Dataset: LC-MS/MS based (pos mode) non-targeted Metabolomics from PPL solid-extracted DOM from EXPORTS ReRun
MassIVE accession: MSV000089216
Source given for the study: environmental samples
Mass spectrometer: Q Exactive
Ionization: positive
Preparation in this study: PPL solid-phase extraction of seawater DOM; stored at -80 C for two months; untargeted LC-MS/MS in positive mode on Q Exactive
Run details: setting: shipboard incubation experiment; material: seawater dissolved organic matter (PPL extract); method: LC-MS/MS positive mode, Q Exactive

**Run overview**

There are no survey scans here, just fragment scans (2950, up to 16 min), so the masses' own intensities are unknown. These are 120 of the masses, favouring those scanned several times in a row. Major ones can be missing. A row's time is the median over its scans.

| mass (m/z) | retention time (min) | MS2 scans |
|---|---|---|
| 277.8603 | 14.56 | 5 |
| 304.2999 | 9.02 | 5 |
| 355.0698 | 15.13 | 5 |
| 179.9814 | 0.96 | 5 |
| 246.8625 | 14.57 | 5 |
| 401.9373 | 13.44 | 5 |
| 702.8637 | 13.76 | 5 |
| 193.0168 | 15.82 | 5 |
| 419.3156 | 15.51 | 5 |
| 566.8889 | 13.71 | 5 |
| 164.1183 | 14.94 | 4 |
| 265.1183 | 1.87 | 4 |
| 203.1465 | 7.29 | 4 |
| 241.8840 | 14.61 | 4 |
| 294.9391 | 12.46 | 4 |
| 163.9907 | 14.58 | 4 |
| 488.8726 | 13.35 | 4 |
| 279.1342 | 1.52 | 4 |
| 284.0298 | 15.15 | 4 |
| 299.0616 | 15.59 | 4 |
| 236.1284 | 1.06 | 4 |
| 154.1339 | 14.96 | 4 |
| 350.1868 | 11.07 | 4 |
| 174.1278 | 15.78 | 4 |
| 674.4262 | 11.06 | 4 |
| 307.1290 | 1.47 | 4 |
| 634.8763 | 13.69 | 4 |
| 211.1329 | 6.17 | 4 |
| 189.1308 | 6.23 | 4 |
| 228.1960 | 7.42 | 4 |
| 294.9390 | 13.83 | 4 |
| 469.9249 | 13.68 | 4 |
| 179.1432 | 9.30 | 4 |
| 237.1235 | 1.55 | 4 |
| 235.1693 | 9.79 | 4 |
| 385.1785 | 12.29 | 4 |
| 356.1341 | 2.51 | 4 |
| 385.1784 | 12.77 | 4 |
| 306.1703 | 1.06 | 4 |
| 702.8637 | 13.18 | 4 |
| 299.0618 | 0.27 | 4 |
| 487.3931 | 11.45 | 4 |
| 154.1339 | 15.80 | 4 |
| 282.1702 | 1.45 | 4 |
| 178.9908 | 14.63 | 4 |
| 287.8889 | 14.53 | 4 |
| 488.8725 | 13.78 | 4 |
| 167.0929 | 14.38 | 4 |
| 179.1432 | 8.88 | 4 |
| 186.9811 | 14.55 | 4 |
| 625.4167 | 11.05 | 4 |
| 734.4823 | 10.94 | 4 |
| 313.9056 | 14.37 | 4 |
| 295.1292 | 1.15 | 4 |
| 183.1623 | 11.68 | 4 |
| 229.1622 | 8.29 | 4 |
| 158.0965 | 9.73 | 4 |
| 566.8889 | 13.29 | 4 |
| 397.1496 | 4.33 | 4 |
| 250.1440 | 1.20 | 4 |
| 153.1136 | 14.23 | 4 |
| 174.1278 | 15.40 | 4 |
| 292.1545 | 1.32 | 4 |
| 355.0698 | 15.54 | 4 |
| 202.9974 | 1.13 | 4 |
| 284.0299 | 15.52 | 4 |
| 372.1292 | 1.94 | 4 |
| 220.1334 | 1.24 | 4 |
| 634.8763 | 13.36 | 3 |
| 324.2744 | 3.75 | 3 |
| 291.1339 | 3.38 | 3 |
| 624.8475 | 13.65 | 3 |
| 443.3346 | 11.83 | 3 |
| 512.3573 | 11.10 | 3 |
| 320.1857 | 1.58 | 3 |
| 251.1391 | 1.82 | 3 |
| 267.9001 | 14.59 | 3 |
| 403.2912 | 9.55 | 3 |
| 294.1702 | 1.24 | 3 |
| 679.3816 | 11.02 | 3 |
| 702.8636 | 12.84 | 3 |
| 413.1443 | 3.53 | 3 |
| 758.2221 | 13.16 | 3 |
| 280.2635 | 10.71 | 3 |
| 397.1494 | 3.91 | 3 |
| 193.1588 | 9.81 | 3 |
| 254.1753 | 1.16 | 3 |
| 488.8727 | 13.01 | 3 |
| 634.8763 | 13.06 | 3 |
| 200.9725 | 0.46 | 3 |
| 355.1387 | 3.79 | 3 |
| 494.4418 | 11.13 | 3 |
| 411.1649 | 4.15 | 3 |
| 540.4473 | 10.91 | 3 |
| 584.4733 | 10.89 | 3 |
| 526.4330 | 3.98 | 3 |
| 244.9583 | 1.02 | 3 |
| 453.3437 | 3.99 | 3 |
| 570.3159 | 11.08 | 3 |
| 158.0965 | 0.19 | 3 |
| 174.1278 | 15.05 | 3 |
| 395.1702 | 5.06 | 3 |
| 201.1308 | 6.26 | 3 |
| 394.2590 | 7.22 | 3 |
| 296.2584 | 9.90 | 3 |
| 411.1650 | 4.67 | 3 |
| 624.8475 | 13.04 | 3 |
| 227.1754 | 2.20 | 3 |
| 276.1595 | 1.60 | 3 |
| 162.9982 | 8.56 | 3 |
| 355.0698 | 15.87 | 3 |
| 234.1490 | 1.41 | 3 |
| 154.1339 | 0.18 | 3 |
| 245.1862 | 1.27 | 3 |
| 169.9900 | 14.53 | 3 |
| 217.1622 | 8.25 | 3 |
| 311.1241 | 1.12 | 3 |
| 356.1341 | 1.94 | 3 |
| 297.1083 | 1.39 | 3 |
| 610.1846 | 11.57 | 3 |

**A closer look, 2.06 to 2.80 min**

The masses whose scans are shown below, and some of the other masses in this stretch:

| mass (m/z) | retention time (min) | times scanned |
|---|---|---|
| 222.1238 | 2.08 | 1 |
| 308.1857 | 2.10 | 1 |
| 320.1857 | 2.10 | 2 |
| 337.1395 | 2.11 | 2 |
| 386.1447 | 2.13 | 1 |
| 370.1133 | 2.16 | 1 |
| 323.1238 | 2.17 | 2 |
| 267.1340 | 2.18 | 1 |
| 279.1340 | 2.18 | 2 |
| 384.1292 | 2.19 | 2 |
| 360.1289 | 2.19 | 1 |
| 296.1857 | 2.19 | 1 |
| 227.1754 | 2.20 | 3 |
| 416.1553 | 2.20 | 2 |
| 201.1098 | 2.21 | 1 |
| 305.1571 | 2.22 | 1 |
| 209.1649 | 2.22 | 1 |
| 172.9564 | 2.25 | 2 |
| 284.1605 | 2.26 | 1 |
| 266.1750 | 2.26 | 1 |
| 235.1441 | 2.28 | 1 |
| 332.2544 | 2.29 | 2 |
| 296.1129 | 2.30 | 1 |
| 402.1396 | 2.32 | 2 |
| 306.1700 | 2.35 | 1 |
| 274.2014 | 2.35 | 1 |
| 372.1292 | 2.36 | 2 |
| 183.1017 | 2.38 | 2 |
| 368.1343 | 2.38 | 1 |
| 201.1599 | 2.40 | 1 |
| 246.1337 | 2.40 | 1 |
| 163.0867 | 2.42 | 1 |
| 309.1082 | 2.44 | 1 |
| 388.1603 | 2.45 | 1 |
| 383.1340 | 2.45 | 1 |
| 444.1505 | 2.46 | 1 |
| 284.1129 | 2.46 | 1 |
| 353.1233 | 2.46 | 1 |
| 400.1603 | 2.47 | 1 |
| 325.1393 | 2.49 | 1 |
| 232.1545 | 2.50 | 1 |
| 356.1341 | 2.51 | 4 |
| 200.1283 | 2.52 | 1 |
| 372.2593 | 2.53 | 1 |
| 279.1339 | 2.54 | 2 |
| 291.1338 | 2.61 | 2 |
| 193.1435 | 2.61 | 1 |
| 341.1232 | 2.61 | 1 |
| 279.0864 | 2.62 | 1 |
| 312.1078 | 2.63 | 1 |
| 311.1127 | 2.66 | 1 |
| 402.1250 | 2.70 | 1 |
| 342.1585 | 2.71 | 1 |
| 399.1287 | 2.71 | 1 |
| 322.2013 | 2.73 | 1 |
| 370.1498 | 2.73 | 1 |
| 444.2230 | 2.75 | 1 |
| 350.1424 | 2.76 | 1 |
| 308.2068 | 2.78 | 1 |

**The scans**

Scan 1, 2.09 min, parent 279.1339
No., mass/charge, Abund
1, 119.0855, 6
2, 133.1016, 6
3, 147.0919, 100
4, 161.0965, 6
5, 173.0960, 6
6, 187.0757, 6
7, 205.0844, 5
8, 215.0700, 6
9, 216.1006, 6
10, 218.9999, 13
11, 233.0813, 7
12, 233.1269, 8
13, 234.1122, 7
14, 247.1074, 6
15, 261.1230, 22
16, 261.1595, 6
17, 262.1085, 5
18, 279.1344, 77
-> Ion C14H19N2O4+, likely [M+H]+ of C14H18N2O4; structure open. Confidence 0.73.
Assigned peaks: 279.1344 = C14H19N2O4+ (precursor) | 262.1085 = C14H16NO4+ | 247.1074 = C13H15N2O3+ | 234.1122 = C13H16NO3+ | 233.0813 = C13H13O4+ | 215.0700 = C13H11O3+ | 187.0757 = C12H11O2+ | 173.0960 = C12H13O+ | 161.0965 = C11H13O+ | 147.0919 = C9H11N2+ | 133.1016 = C10H13+ | 119.0855 = C9H11+
Chance of each structure for C14H18N2O4 [M+H]+: alpha-ribazole, Cc1cc2ncn(C3OC(CO)C(O)C3O)c2cc1C, p=0.12 | other, p=0.88

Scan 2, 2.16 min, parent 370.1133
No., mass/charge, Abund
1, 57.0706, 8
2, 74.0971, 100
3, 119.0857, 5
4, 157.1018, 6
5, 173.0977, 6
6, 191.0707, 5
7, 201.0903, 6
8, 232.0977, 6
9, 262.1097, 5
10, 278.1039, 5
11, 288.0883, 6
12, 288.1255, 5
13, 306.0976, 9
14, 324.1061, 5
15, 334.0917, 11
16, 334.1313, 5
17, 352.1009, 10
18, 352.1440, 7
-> Best ion formula, uncertain: C16H20NO9+. Confidence 0.79.
Assigned peaks: 306.0976 = C15H16NO6+ | 288.0883 = C15H14NO5+ | 278.1039 = C14H16NO5+ | 232.0977 = C13H14NO3+ | 191.0707 = C11H11O3+ | 157.1018 = C12H13+ | 119.0857 = C9H11+ | 74.0971 = C4H12N+ | 57.0706 = C4H9+

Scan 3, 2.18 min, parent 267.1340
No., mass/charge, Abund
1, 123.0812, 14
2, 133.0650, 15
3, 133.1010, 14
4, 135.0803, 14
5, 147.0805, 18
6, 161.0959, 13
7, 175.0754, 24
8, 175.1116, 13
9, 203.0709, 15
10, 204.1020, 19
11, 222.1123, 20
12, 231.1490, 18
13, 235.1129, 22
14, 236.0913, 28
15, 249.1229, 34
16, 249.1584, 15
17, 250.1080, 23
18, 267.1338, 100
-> Best ion formula, uncertain: C13H19N2O4+. Confidence 0.88.
Assigned peaks: 267.1338 = C13H19N2O4+ (precursor) | 250.1080 = C13H16NO4+ | 222.1123 = C12H16NO3+ | 204.1020 = C12H14NO2+ | 203.0709 = C12H11O3+ | 175.1116 = C12H15O+ | 175.0754 = C11H11O2+ | 161.0959 = C11H13O+ | 147.0805 = C10H11O+ | 135.0803 = C9H11O+ | 133.1010 = C10H13+ | 133.0650 = C9H9O+ | 123.0812 = C8H11O+

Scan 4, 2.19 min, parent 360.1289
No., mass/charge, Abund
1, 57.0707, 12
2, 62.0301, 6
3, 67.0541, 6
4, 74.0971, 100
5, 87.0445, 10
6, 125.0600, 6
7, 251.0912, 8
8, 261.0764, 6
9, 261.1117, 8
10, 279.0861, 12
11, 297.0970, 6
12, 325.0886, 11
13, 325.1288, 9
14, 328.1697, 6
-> Best ion formula, uncertain: C15H22NO9+. Confidence 0.80.
Assigned peaks: 297.0970 = C14H17O7+ | 279.0861 = C14H15O6+ | 261.0764 = C14H13O5+ | 251.0912 = C13H15O5+ | 125.0600 = C7H9O2+ | 87.0445 = C4H7O2+ | 67.0541 = C5H7+ | 57.0707 = C4H9+

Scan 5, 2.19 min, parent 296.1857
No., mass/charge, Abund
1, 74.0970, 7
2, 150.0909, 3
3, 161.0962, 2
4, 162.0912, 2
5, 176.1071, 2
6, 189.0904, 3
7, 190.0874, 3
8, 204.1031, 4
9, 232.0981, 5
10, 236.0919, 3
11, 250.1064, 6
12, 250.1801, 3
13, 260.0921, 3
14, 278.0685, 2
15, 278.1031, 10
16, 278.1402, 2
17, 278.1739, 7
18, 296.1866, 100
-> Best ion formula, uncertain: C16H26NO4+.

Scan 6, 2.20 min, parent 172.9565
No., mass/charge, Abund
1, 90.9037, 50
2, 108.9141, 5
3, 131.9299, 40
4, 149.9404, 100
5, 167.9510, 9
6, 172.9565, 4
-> Reads as inorganic or metal-containing ion. Confidence 0.80.

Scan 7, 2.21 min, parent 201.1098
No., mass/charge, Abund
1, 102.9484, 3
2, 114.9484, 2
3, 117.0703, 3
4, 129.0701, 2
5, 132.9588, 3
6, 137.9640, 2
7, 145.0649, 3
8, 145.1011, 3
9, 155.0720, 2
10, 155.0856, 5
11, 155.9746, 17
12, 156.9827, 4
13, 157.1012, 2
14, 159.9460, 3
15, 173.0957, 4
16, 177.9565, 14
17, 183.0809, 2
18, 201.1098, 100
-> Ion formula C8H18NaO4+; adduct and structure open. This ion alone may not settle the call.

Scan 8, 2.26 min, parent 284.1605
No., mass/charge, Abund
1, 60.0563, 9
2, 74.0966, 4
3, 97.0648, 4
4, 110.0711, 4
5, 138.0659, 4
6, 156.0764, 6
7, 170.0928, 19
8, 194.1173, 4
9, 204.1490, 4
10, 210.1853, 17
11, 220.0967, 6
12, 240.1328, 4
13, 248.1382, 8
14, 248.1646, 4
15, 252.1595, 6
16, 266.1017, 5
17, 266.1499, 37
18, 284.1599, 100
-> Best ion formula, uncertain: C13H22N3O4+. This ion alone may not settle the call. Confidence 0.82.
Assigned peaks: 284.1599 = C13H22N3O4+ (precursor) | 266.1499 = C13H20N3O3+ | 220.0967 = C12H14NO3+ | 194.1173 = C11H16NO2+ | 170.0928 = C7H12N3O2+ | 156.0764 = C6H10N3O2+ | 138.0659 = C6H8N3O+ | 110.0711 = C5H8N3+ | 97.0648 = C6H9O+ | 74.0966 = C4H12N+

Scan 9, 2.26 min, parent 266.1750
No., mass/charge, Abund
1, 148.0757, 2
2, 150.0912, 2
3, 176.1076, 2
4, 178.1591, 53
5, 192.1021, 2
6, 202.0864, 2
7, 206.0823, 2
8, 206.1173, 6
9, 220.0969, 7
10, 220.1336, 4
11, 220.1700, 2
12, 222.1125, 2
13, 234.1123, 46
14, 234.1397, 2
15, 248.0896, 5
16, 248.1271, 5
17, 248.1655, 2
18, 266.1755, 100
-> Ion formula C15H24NO3+; adduct and structure open. Confidence 0.99.
Assigned peaks: 266.1755 = C15H24NO3+ (precursor) | 248.1655 = C15H22NO2+ | 220.1336 = C13H18NO2+ | 206.1173 = C12H16NO2+ | 192.1021 = C11H14NO2+ | 178.1591 = C12H20N+

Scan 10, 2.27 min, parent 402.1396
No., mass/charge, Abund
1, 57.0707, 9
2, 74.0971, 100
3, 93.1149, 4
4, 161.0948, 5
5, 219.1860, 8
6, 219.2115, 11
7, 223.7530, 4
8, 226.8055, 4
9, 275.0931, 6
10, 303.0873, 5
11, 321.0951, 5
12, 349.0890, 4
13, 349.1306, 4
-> Best ion formula, uncertain: C17H24NO10+. This ion alone may not settle the call. Confidence 0.84.
Assigned peaks: 303.0873 = C16H15O6+ | 275.0931 = C15H15O5+ | 74.0971 = C4H12N+ | 57.0707 = C4H9+

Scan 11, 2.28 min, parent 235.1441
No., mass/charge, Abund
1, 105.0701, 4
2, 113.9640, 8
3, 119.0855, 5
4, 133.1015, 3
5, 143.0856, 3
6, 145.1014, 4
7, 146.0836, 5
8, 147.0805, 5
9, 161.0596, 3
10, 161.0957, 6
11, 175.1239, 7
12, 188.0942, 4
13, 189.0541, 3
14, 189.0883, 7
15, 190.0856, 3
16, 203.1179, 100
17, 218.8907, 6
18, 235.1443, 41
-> Ion formula C13H19N2O2+; adduct and structure open. Confidence 0.96.
Assigned peaks: 235.1443 = C13H19N2O2+ (precursor) | 203.1179 = C12H15N2O+ | 175.1239 = C11H15N2+ | 161.0957 = C11H13O+ | 147.0805 = C10H11O+ | 119.0855 = C9H11+

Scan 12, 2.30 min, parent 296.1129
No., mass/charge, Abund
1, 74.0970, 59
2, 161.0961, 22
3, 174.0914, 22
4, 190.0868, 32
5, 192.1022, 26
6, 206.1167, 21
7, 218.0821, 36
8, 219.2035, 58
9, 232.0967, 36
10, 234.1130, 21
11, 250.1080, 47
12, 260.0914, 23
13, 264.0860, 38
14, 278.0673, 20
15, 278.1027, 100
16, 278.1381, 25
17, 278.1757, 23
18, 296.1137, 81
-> Ion formula C14H18NO6+; adduct and structure open. Confidence 0.99.
Assigned peaks: 296.1137 = C14H18NO6+ (precursor) | 278.1027 = C14H16NO5+ | 250.1080 = C13H16NO4+ | 234.1130 = C13H16NO3+ | 232.0967 = C13H14NO3+ | 218.0821 = C12H12NO3+ | 192.1022 = C11H14NO2+ | 190.0868 = C11H12NO2+ | 174.0914 = C11H12NO+ | 161.0961 = C11H13O+ | 74.0970 = C4H12N+

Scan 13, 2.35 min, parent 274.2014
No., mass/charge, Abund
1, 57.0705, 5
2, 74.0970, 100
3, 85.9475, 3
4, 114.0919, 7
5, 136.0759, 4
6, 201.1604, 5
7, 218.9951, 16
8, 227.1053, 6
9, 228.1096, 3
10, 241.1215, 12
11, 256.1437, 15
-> Ion formula C14H28NO4+; adduct and structure open. Confidence 0.94.
Assigned peaks: 114.0919 = C6H12NO+ | 74.0970 = C4H12N+ | 57.0705 = C4H9+

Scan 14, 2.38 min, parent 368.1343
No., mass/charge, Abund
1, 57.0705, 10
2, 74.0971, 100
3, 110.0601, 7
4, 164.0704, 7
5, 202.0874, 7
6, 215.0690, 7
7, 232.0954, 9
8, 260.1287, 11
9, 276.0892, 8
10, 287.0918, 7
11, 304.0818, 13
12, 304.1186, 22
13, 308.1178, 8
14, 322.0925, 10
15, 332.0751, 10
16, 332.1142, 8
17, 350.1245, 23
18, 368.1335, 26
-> Ion C17H22NO8+, likely [M+H]+ of C17H21NO8; structure open. Confidence 0.73.
Assigned peaks: 368.1335 = C17H22NO8+ (precursor) | 350.1245 = C17H20NO7+ | 332.1142 = C17H18NO6+ | 322.0925 = C15H16NO7+ | 304.1186 = C16H18NO5+ | 304.0818 = C15H14NO6+ | 287.0918 = C16H15O5+ | 260.1287 = C15H18NO3+ | 202.0874 = C12H12NO2+ | 164.0704 = C9H10NO2+ | 110.0601 = C6H8NO+ | 74.0971 = C4H12N+ | 57.0705 = C4H9+

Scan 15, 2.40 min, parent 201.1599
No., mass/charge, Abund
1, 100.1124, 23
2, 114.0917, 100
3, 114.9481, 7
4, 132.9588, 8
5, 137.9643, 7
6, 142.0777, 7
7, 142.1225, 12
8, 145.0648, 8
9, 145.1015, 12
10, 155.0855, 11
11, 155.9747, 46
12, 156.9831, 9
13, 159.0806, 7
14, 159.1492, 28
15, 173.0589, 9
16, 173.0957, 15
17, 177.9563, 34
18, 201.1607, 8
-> Ion C10H21N2O2+, likely [M+H]+ of C10H20N2O2; structure open. Confidence 0.96.
Assigned peaks: 201.1607 = C10H21N2O2+ (precursor) | 159.1492 = C8H19N2O+ | 142.1225 = C8H16NO+ | 114.0917 = C6H12NO+ | 100.1124 = C6H14N+

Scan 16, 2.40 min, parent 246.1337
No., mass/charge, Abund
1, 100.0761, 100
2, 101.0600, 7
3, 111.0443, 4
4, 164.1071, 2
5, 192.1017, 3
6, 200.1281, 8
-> Ion C11H20NO5+, likely [M+H]+ of C11H19NO5; structure open. Confidence 1.00.
Assigned peaks: 200.1281 = C10H18NO3+ | 101.0600 = C5H9O2+ | 100.0761 = C5H10NO+
Chance of each structure for C11H19NO5 [M+H]+: O=C(O)CCCCNC(=O)CCCCC(=O)O (in silico), p=0.15 | 6-[(3-hydroxyoxolan-3-yl)methylamino]-6-oxohexanoic acid, O=C(O)CCCCC(=O)NCC1(O)CCOC1, p=0.03 | other, p=0.82

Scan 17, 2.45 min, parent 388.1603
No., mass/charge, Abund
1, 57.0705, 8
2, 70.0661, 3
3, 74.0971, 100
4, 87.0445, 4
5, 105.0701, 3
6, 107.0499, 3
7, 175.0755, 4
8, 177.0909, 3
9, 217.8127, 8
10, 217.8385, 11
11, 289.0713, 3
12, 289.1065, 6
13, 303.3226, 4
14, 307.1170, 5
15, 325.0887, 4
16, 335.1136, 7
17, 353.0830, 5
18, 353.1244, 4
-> Ion formula C17H26NO9+; adduct and structure open. Confidence 0.95.
Assigned peaks: 353.1244 = C17H21O8+ | 335.1136 = C17H19O7+ | 175.0755 = C11H11O2+ | 87.0445 = C4H7O2+ | 57.0705 = C4H9+

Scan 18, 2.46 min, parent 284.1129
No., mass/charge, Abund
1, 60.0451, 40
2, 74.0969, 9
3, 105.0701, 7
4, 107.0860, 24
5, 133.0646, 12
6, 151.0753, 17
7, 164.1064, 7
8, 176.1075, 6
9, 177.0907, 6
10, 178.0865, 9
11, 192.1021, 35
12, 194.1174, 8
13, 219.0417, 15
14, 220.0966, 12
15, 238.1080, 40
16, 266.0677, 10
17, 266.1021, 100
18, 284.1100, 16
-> Ion C13H18NO6+, likely [M+H]+ of C13H17NO6; structure open. Confidence 0.91.
Assigned peaks: 266.1021 = C13H16NO5+ | 238.1080 = C12H16NO4+ | 220.0966 = C12H14NO3+ | 194.1174 = C11H16NO2+ | 192.1021 = C11H14NO2+ | 178.0865 = C10H12NO2+ | 177.0907 = C11H13O2+ | 176.1075 = C11H14NO+ | 151.0753 = C9H11O2+ | 133.0646 = C9H9O+ | 107.0860 = C8H11+ | 105.0701 = C8H9+ | 74.0969 = C4H12N+ | 60.0451 = C2H6NO+

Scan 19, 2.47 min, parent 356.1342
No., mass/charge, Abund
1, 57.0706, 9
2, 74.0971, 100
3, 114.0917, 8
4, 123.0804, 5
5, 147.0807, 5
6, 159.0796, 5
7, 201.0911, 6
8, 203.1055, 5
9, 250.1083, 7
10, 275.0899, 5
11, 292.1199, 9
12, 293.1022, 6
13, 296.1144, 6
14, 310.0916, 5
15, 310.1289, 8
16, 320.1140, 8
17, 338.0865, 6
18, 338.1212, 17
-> Ion formula C16H22NO8+; adduct and structure open. Confidence 0.98.
Assigned peaks: 320.1140 = C16H18NO6+ | 310.1289 = C15H20NO6+ | 296.1144 = C14H18NO6+ | 293.1022 = C15H17O6+ | 250.1083 = C13H16NO4+ | 201.0911 = C13H13O2+ | 147.0807 = C10H11O+ | 123.0804 = C8H11O+ | 114.0917 = C6H12NO+ | 74.0971 = C4H12N+ | 57.0706 = C4H9+

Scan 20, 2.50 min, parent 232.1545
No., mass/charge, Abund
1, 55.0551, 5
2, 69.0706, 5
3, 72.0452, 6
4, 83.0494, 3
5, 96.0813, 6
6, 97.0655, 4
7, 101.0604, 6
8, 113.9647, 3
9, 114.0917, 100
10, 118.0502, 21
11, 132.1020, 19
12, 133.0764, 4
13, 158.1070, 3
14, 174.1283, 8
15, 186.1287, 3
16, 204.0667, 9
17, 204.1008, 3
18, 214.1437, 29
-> Ion formula C11H22NO4+; adduct and structure open. Confidence 1.00.
Assigned peaks: 214.1437 = C11H20NO3+ | 132.1020 = C6H14NO2+ | 118.0502 = C4H8NO3+ | 114.0917 = C6H12NO+ | 101.0604 = C5H9O2+ | 96.0813 = C6H10N+ | 72.0452 = C3H6NO+ | 69.0706 = C5H9+ | 55.0551 = C4H7+

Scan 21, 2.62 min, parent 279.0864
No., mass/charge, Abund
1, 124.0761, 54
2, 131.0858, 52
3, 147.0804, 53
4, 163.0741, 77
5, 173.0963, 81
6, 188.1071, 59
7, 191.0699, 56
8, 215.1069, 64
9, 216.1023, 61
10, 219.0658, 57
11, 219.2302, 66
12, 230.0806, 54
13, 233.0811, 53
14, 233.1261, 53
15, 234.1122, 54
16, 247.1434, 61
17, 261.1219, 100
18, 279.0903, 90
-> Best ion formula, uncertain: C14H15O6+. This ion alone may not settle the call.

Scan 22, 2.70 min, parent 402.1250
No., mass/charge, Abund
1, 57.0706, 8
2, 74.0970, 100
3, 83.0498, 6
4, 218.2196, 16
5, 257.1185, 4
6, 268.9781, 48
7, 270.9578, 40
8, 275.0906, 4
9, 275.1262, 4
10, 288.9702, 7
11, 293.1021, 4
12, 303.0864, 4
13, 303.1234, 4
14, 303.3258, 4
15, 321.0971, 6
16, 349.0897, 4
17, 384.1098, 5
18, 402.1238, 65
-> Small ions: 83.0498 C5H7O+, 74.0970 C4H12N+.

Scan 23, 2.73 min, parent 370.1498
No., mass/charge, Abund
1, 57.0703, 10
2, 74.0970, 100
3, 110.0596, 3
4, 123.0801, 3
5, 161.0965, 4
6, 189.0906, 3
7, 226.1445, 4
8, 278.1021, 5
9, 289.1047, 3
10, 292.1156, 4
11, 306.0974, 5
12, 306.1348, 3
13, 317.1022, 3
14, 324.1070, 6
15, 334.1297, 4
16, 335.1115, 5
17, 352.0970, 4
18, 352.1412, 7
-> Best ion formula, uncertain: C17H24NO8+. Confidence 0.81.
Assigned peaks: 334.1297 = C17H20NO6+ | 306.0974 = C15H16NO6+ | 278.1021 = C14H16NO5+ | 74.0970 = C4H12N+ | 57.0703 = C4H9+

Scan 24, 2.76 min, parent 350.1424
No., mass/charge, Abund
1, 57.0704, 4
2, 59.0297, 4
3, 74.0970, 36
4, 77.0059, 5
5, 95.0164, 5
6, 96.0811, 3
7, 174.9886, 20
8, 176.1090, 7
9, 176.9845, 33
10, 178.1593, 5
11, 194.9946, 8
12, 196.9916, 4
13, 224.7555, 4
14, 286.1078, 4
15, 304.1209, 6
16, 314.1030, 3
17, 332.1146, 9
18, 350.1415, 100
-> Small ions: 96.0811 C6H10N+, 74.0970 C4H12N+, 57.0704 C4H9+.

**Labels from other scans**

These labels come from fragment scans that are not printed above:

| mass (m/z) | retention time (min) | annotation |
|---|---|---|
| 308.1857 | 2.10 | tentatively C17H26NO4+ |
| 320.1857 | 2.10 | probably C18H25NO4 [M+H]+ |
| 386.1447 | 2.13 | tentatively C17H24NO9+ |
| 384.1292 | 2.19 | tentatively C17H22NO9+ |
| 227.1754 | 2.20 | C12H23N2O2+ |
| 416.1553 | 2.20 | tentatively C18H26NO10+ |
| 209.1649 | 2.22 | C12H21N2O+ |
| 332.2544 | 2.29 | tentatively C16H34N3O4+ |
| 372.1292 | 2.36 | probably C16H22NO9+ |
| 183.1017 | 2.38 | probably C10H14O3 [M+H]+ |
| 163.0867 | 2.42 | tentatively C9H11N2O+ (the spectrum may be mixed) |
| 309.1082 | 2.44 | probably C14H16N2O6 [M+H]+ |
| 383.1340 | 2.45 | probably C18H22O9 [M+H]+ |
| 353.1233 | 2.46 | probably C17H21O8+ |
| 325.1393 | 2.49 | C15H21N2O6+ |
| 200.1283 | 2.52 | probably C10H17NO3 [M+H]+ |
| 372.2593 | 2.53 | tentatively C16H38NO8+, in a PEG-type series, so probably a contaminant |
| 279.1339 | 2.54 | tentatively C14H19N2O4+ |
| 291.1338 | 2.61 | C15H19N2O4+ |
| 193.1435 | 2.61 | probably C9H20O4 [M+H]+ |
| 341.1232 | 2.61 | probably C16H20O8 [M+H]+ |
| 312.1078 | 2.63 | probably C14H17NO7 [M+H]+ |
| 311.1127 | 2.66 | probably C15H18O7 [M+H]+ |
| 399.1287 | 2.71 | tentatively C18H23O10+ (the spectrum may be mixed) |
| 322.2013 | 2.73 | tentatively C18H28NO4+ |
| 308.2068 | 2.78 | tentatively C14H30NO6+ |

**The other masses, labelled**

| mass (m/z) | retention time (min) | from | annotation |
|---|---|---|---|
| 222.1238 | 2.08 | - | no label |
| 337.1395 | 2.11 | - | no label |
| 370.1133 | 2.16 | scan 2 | tentatively C16H20NO9+ |
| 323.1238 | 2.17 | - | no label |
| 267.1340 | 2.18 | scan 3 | tentatively C13H19N2O4+ |
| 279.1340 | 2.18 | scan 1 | probably C14H18N2O4 [M+H]+ |
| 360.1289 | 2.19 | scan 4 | tentatively C15H22NO9+ |
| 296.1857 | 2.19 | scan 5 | tentatively C16H26NO4+ |
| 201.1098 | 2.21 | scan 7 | probably C8H18NaO4+ |
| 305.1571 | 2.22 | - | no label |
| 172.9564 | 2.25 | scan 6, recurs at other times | probably an inorganic or metal-containing ion (perhaps background, or a peak's tail) |
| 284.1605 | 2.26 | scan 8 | tentatively C13H22N3O4+ |
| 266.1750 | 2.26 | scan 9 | C15H24NO3+ |
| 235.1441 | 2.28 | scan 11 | C13H19N2O2+ |
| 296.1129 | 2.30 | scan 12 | C14H18NO6+ |
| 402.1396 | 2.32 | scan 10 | tentatively C17H24NO10+ |
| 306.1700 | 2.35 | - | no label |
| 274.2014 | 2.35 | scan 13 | C14H28NO4+ |
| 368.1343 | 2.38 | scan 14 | probably C17H21NO8 [M+H]+ |
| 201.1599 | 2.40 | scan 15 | probably C10H20N2O2 [M+H]+ |
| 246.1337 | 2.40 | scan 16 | probably C11H19NO5 [M+H]+ |
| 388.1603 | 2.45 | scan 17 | C17H26NO9+ |
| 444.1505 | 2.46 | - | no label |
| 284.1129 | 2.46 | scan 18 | probably C13H17NO6 [M+H]+ |
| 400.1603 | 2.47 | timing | probably [M+NH4]+ of the molecule that gives 383.1340 (C18H22O9) |
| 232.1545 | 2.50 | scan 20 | C11H22NO4+ |
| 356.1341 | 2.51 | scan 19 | C16H22NO8+ |
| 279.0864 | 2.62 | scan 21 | tentatively C14H15O6+ |
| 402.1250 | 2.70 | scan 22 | no label |
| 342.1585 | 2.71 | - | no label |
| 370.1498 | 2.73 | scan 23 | tentatively C17H24NO8+ |
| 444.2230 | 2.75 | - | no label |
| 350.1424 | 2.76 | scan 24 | no label |

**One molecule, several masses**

- At 2.45 min, 2 masses probably come from one molecule, C18H22O9: 383.1340 [M+H]+ and 400.1603 [M+NH4]+.